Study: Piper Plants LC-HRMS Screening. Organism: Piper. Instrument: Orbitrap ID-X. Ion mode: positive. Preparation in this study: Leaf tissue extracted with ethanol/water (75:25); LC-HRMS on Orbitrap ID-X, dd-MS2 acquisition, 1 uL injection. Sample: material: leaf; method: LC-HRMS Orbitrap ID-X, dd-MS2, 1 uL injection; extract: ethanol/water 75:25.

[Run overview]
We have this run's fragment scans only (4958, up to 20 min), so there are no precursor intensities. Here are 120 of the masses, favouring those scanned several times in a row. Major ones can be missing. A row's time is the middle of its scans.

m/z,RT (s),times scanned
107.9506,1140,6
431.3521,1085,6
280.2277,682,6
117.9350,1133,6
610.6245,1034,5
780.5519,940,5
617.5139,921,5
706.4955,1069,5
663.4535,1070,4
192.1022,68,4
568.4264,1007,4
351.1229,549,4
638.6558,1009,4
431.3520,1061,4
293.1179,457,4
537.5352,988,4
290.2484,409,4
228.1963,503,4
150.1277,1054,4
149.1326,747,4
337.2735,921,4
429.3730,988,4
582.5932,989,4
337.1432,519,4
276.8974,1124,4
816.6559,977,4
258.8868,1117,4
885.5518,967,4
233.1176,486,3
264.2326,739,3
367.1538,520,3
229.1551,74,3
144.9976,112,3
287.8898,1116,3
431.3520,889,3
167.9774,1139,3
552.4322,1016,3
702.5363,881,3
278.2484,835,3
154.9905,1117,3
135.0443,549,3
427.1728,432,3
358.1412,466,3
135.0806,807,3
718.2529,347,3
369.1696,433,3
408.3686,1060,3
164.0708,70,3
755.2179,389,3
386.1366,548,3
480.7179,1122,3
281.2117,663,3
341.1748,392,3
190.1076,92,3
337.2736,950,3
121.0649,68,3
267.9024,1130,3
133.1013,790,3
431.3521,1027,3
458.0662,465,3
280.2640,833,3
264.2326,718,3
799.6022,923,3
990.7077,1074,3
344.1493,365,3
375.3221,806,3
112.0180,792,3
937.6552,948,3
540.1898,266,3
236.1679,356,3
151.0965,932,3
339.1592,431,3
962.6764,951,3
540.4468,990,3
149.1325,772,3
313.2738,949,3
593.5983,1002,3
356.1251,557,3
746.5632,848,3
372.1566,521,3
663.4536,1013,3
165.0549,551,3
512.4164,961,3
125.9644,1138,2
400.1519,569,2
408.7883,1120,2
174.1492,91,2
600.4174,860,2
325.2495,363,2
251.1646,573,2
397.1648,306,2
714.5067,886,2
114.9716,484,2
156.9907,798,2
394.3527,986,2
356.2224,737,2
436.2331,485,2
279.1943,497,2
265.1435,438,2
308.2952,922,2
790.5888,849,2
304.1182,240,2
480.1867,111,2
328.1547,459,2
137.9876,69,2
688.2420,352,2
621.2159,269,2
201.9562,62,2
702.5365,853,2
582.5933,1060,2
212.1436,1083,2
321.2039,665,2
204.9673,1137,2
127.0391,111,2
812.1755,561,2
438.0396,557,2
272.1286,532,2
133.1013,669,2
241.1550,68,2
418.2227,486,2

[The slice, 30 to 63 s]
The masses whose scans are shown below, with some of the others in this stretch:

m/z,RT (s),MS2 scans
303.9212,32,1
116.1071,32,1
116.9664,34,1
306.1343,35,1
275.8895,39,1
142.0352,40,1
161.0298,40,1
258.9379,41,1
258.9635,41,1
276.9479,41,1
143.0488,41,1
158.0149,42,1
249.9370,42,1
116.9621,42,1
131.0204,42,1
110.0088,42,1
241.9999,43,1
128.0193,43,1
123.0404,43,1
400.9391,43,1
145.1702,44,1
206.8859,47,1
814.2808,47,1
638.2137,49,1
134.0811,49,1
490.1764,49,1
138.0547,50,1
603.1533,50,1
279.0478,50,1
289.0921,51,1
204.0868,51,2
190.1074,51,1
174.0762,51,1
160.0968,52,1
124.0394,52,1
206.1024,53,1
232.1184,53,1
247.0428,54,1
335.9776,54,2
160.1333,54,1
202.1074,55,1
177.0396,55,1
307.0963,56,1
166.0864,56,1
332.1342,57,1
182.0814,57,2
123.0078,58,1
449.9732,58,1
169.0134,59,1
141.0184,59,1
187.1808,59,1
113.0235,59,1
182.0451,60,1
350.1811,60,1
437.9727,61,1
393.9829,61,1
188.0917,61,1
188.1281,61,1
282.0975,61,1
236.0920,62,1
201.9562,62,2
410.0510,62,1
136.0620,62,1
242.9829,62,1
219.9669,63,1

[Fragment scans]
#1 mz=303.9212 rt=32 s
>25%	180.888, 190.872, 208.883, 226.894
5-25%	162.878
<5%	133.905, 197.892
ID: Likely inorganic or metal-containing ion. Confidence 0.80.

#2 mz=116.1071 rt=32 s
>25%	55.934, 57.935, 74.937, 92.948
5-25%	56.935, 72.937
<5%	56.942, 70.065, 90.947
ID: Best ion formula, uncertain: C6H14NO+. Some main peaks are unassigned, so the spectrum may be mixed.

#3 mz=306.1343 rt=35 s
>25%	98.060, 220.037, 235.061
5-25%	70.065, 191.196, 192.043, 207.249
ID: [M+H]+ of C16H19NO5; a weak lead is COc1c(C=CC(=O)N2CCCC2)cc2c(c1OC)OCO2 or something close to it. Confidence 0.51.
Annotated peaks:
  70.065 C4H8N+
  98.060 C5H8NO+
  220.037 C11H8O5+•
  235.061 C12H11O5+ (C4H9N lost)
Chance of each structure for C16H19NO5 [M+H]+:
  COc1c(C=CC(=O)N2CCCC2)cc2c(c1OC)OCO2: 23%
  COc1cc(C=CC(=O)N2CCCC2)c(OC)c2c1OCO2: 23%
  not listed: 54%

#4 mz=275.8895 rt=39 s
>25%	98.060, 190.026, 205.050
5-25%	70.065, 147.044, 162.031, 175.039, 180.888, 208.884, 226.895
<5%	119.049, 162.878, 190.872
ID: Fragments with one fitting formula: 70.065 C4H8N+.

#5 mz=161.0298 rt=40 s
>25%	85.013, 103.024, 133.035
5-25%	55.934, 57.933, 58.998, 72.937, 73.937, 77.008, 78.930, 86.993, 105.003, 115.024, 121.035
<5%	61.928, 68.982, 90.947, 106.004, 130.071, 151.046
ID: Reads as magnesium adduct ion (MgC4H9O5+). Confidence 0.63.

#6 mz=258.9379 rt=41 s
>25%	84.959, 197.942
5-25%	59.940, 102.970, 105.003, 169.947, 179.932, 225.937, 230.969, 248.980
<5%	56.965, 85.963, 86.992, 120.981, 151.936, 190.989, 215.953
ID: Likely inorganic or metal-containing ion. Confidence 0.80.

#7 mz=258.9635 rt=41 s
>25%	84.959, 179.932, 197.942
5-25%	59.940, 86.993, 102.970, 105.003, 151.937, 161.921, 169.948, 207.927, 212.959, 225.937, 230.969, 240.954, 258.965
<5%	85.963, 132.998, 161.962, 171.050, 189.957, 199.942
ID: Likely inorganic or metal-containing ion. Confidence 0.80.

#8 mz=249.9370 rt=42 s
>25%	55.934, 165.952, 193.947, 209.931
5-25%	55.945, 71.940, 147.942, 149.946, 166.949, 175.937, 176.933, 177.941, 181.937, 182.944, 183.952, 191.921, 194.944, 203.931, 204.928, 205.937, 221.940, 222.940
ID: Likely inorganic or metal-containing ion. Confidence 0.65.

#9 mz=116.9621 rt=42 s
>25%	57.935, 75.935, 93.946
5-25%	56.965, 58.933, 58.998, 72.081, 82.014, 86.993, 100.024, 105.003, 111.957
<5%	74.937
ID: Likely inorganic or metal-containing ion. Confidence 0.80.

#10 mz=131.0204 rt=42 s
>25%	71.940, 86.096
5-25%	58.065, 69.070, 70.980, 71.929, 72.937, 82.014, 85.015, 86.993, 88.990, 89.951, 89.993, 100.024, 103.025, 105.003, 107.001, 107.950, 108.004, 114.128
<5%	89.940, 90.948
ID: Not annotated.

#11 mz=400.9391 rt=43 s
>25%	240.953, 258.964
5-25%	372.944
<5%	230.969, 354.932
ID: Likely inorganic or metal-containing ion. Confidence 0.80.

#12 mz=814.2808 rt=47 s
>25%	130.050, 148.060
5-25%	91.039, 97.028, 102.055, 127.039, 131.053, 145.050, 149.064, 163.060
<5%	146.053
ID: Fragments with one fitting formula: 163.060 C6H11O5+, 148.060 C5H10NO4+, 145.050 C6H9O4+, 130.050 C5H8NO3+, 127.039 C6H7O3+, 102.055 C4H8NO2+, 97.028 C5H5O2+, 91.039 C3H7O3+.

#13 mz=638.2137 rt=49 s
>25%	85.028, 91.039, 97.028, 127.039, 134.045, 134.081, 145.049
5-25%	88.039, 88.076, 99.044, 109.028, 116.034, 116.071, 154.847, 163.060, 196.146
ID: Best ion formula, uncertain: C22H40NO20+. Confidence 0.58.
Annotated peaks:
  85.028 C4H5O2+
  91.039 C3H7O3+
  97.028 C5H5O2+
  99.044 C5H7O2+
  109.028 C6H5O2+
  127.039 C6H7O3+
  145.049 C6H9O4+
  163.060 C6H11O5+

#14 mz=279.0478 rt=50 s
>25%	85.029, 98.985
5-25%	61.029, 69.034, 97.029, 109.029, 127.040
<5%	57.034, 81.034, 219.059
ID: [M+H]+ of C6H15O10P; best candidate, uncertain: O=P(O)(O)OC(O)C(O)C(O)C(O)C(O)CO. Confidence 0.54. Class: Organic phosphoric acids and derivatives.
Annotated peaks:
  57.034 C3H5O+
  61.029 C2H5O2+
  69.034 C4H5O+
  85.029 C4H5O2+
  97.029 C5H5O2+
  98.985 H4O4P+
  109.029 C6H5O2+
  127.040 C6H7O3+
Chance of each structure for C6H15O10P [M+H]+:
  O=P(O)(O)OC(O)C(O)C(O)C(O)C(O)CO: 54%
  not listed: 46%

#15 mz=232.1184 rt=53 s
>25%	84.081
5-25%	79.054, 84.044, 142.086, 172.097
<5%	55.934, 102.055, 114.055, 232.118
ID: Likely formula C10H17NO5 ([M+H]+, ion C10H18NO5+). Confidence 0.84.
Annotated peaks:
  79.054 C6H7+
  84.044 C4H6NO+
  84.081 C5H10N+
  102.055 C4H8NO2+
  142.086 C7H12NO2+ (C3H6O3 lost)
  172.097 C8H14NO3+ (C2H4O2 lost)
  232.118 precursor

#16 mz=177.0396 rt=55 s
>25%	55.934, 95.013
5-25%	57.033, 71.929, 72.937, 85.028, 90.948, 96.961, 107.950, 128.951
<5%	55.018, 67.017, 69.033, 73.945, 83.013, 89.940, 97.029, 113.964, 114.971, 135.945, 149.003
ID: Ion formula C6H9O6+; adduct and structure open. Some main peaks are unassigned, so the spectrum may be mixed.

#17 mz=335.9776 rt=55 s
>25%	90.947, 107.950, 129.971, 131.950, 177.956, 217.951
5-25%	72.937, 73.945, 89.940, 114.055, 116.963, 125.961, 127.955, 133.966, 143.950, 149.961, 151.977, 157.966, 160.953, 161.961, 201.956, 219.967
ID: Likely inorganic or metal-containing ion. Confidence 0.80.

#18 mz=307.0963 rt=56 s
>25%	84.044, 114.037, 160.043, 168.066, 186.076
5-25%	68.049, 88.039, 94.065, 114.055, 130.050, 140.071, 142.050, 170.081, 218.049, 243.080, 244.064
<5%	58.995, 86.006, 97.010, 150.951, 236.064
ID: Likely formula C11H18N2O6S ([M+H]+, ion C11H19N2O6S+). Confidence 0.85. Class: Carboxylic acids and derivatives.
Annotated peaks:
  68.049 C4H6N+
  84.044 C4H6NO+
  88.039 C3H6NO2+
  94.065 C6H8N+
  114.037 C5H8NS+
  114.055 C5H8NO2+
  130.050 C5H8NO3+
  140.071 C7H10NO2+
  142.050 C6H8NO3+
  160.043 C6H10NO2S+
  168.066 C8H10NO3+
  170.081 C8H12NO3+
  186.076 C8H12NO4+
  218.049 C8H12NO4S+ (C3H7NO2 lost)
  243.080 C10H15N2O3S+ (CH2O2 + H2O lost)
  244.064 C10H14NO4S+ (CH5NO2 lost)

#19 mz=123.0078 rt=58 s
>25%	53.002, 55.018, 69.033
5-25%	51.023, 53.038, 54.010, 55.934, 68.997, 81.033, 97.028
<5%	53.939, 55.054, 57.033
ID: Best ion formula, uncertain: C6H3O3+. Confidence 0.66.
Annotated peaks:
  51.023 C4H3+ (C2O3 lost)
  53.002 C3HO+ (C3H2O2 lost)
  68.997 C3HO2+ (C3H2O lost)

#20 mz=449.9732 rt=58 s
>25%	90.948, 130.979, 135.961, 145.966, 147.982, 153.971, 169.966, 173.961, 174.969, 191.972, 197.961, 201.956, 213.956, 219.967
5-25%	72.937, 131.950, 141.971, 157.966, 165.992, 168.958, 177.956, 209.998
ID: Likely inorganic or metal-containing ion. Confidence 0.80.

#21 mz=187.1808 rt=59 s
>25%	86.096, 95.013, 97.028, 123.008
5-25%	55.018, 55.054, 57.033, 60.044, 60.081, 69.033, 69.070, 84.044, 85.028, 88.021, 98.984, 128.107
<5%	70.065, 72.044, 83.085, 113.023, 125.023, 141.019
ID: Best ion formula, uncertain: C10H23N2O+. The call may need more than this one scan. Some main peaks are unassigned, so the spectrum may be mixed.

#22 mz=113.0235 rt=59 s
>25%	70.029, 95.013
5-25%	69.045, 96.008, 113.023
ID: [M+H]+ of C5H4O3; a weak lead is 2-Furoic acid, O=C(O)c1ccco1 or something close to it. Confidence 0.50. Class: Furans.
Annotated peaks:
  95.013 C5H3O2+ (H2O lost)
  113.023 precursor
Chance of each structure for C5H4O3 [M+H]+:
  2-Furoic acid, O=C(O)c1ccco1: 40%
  3-Furoic acid, O=C(O)c1ccoc1: 3%
  not listed: 57%

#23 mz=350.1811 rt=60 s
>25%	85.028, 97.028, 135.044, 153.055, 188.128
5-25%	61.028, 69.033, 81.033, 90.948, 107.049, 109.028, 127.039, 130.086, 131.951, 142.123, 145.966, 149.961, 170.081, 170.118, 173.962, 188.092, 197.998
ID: Ion formula C15H28NO8+; adduct and structure open. Confidence 1.00.
Annotated peaks:
  61.028 C2H5O2+
  69.033 C4H5O+
  81.033 C5H5O+
  85.028 C4H5O2+
  97.028 C5H5O2+
  107.049 C7H7O+
  109.028 C6H5O2+
  127.039 C6H7O3+
  130.086 C6H12NO2+
  135.044 C8H7O2+
  142.123 C8H16NO+
  153.055 C8H9O3+
  170.081 C8H12NO3+
  170.118 C9H16NO2+
  188.092 C8H14NO4+
  188.128 C9H18NO3+

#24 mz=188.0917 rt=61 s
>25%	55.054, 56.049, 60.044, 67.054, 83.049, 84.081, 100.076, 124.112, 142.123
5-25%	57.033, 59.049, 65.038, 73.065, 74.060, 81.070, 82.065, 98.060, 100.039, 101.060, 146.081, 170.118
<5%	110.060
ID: Ion formula C8H14NO4+; adduct and structure open. Confidence 1.00.
Annotated peaks:
  55.054 C4H7+
  56.049 C3H6N+
  57.033 C3H5O+
  59.049 C3H7O+
  60.044 C2H6NO+
  65.038 C5H5+
  67.054 C5H7+
  73.065 C4H9O+
  74.060 C3H8NO+
  81.070 C6H9+
  82.065 C5H8N+
  83.049 C5H7O+
  84.081 C5H10N+
  98.060 C5H8NO+ (C3H6O3 lost)
  100.039 C4H6NO2+ (C4H8O2 lost)
  100.076 C5H10NO+ (C3H4O3 lost)
  101.060 C5H9O2+ (C3H5NO2 lost)
  110.060 C6H8NO+ (C2H6O3 lost)
  146.081 C6H12NO3+ (C2H2O lost)

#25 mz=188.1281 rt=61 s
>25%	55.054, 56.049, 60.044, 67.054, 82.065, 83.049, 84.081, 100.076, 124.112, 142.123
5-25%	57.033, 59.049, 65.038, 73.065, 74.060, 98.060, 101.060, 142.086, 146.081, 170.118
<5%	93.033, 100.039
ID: Ion formula C9H18NO3+; adduct and structure open. Confidence 1.00.
Annotated peaks:
  55.054 C4H7+
  56.049 C3H6N+
  57.033 C3H5O+
  59.049 C3H7O+
  60.044 C2H6NO+
  65.038 C5H5+
  67.054 C5H7+
  73.065 C4H9O+
  74.060 C3H8NO+
  82.065 C5H8N+
  83.049 C5H7O+
  84.081 C5H10N+
  93.033 C6H5O+
  98.060 C5H8NO+ (C4H10O2 lost)
  100.039 C4H6NO2+ (C5H12O lost)
  100.076 C5H10NO+ (C4H8O2 lost)
  101.060 C5H9O2+ (C4H9NO lost)
  124.112 C8H14N+ (CH2O2 + H2O lost)
  142.086 C7H12NO2+ (C2H6O lost)
  142.123 C8H16NO+ (CH2O2 lost)
  146.081 C6H12NO3+ (C3H6 lost)
  170.118 C9H16NO2+ (H2O lost)

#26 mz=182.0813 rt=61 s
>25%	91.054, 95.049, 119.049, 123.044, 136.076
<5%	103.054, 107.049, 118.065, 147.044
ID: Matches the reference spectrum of Tyrosine. Formula C9H11NO3, ion [M+H]+, structure NC(Cc1ccc(O)cc1)C(=O)O. Compound class: Carboxylic acids and derivatives.
Annotated peaks:
  91.054 C7H7+ benzyl/tropylium
  95.049 C6H7O+ from *c1ccc(O)cc1
  119.049 C8H7O+ (CH5NO2 lost)
  123.044 C7H7O2+ (C2H5NO lost)
  136.076 C8H10NO+ tyrosine immonium

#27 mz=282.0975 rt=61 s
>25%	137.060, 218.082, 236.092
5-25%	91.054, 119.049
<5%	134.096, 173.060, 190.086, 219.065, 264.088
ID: Likely formula C13H15NO6 ([M+H]+, ion C13H16NO6+). Confidence 0.95.
Annotated peaks:
  91.054 C7H7+
  119.049 C8H7O+
  134.096 C9H12N+
  137.060 C8H9O2+
  218.082 C12H12NO3+ (CH2O2 + H2O lost)
  236.092 C12H14NO4+ (CH2O2 lost)
Chance of each structure for C13H15NO6 [M+H]+:
  O=C(O)CCC(=NCCc1ccc(O)c(O)c1)C(=O)O (in silico): 9%
  O=C(O)C(Cc1ccc(O)c(O)c1)N1CC(O)CC1=O: 8%
  O=C(CCC(=O)C(=O)O)NCCc1ccc(O)c(O)c1 (in silico): 4%
  C=CC1=C(C=CO)C(=O)N(C(CCC(=O)O)C(=O)O)C1: 3%
  not listed: 76%

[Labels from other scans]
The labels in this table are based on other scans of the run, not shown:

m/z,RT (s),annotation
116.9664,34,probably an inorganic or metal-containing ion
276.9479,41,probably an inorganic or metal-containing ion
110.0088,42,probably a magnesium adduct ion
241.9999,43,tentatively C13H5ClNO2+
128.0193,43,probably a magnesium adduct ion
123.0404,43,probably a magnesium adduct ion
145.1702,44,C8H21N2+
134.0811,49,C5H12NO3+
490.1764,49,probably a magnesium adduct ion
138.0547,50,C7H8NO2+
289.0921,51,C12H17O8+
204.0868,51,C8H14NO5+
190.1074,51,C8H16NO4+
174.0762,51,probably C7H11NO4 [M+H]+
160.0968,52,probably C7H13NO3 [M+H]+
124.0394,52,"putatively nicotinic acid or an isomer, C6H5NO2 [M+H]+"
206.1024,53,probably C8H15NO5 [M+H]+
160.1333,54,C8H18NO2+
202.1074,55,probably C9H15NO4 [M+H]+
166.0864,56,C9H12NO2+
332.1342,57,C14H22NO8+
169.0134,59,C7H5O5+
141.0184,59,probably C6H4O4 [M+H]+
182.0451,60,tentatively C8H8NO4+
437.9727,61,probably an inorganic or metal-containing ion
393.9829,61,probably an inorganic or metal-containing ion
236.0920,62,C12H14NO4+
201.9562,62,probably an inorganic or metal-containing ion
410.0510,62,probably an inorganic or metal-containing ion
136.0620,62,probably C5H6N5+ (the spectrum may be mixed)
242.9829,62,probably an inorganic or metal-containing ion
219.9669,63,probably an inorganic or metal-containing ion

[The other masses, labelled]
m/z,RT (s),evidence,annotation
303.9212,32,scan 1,probably an inorganic or metal-containing ion
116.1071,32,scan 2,tentatively C6H14NO+ (the spectrum may be mixed)
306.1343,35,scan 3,"tentatively COc1c(C=CC(=O)N2CCCC2)cc2c(c1OC)OCO2 or an isomer, C16H19NO5 [M+H]+"
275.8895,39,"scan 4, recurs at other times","unlabelled (perhaps background, or a peak's tail)"
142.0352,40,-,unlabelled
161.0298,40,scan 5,probably a magnesium adduct ion
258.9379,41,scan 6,probably an inorganic or metal-containing ion
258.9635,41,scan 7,probably an inorganic or metal-containing ion
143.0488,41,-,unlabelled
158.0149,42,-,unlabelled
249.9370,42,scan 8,probably an inorganic or metal-containing ion
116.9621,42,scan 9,probably an inorganic or metal-containing ion
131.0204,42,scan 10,unlabelled
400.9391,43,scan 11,probably an inorganic or metal-containing ion
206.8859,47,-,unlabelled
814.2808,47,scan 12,unlabelled
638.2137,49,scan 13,tentatively C22H40NO20+
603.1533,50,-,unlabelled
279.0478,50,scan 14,"tentatively O=P(O)(O)OC(O)C(O)C(O)C(O)C(O)CO, C6H15O10P [M+H]+"
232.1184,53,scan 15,probably C10H17NO5 [M+H]+
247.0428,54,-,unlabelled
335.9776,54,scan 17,probably an inorganic or metal-containing ion
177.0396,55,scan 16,probably C6H9O6+ (the spectrum may be mixed)
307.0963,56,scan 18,probably C11H18N2O6S [M+H]+
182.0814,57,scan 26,"putatively Tyrosine, C9H11NO3 [M+H]+"
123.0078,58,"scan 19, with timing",probably [M+H-H2O]+ of the molecule that gives 141.0184 (C6H4O4)
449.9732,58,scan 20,probably an inorganic or metal-containing ion
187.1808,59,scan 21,tentatively C10H23N2O+ (the spectrum may be mixed)
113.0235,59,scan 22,"tentatively 2-Furoic acid or an isomer, C5H4O3 [M+H]+"
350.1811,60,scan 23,C15H28NO8+
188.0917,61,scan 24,C8H14NO4+
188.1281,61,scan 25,C9H18NO3+
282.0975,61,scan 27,probably C13H15NO6 [M+H]+

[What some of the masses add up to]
- At 59 s, 2 masses probably come from one molecule, C6H4O4: 141.0184 [M+H]+ and 123.0078 [M+H-H2O]+.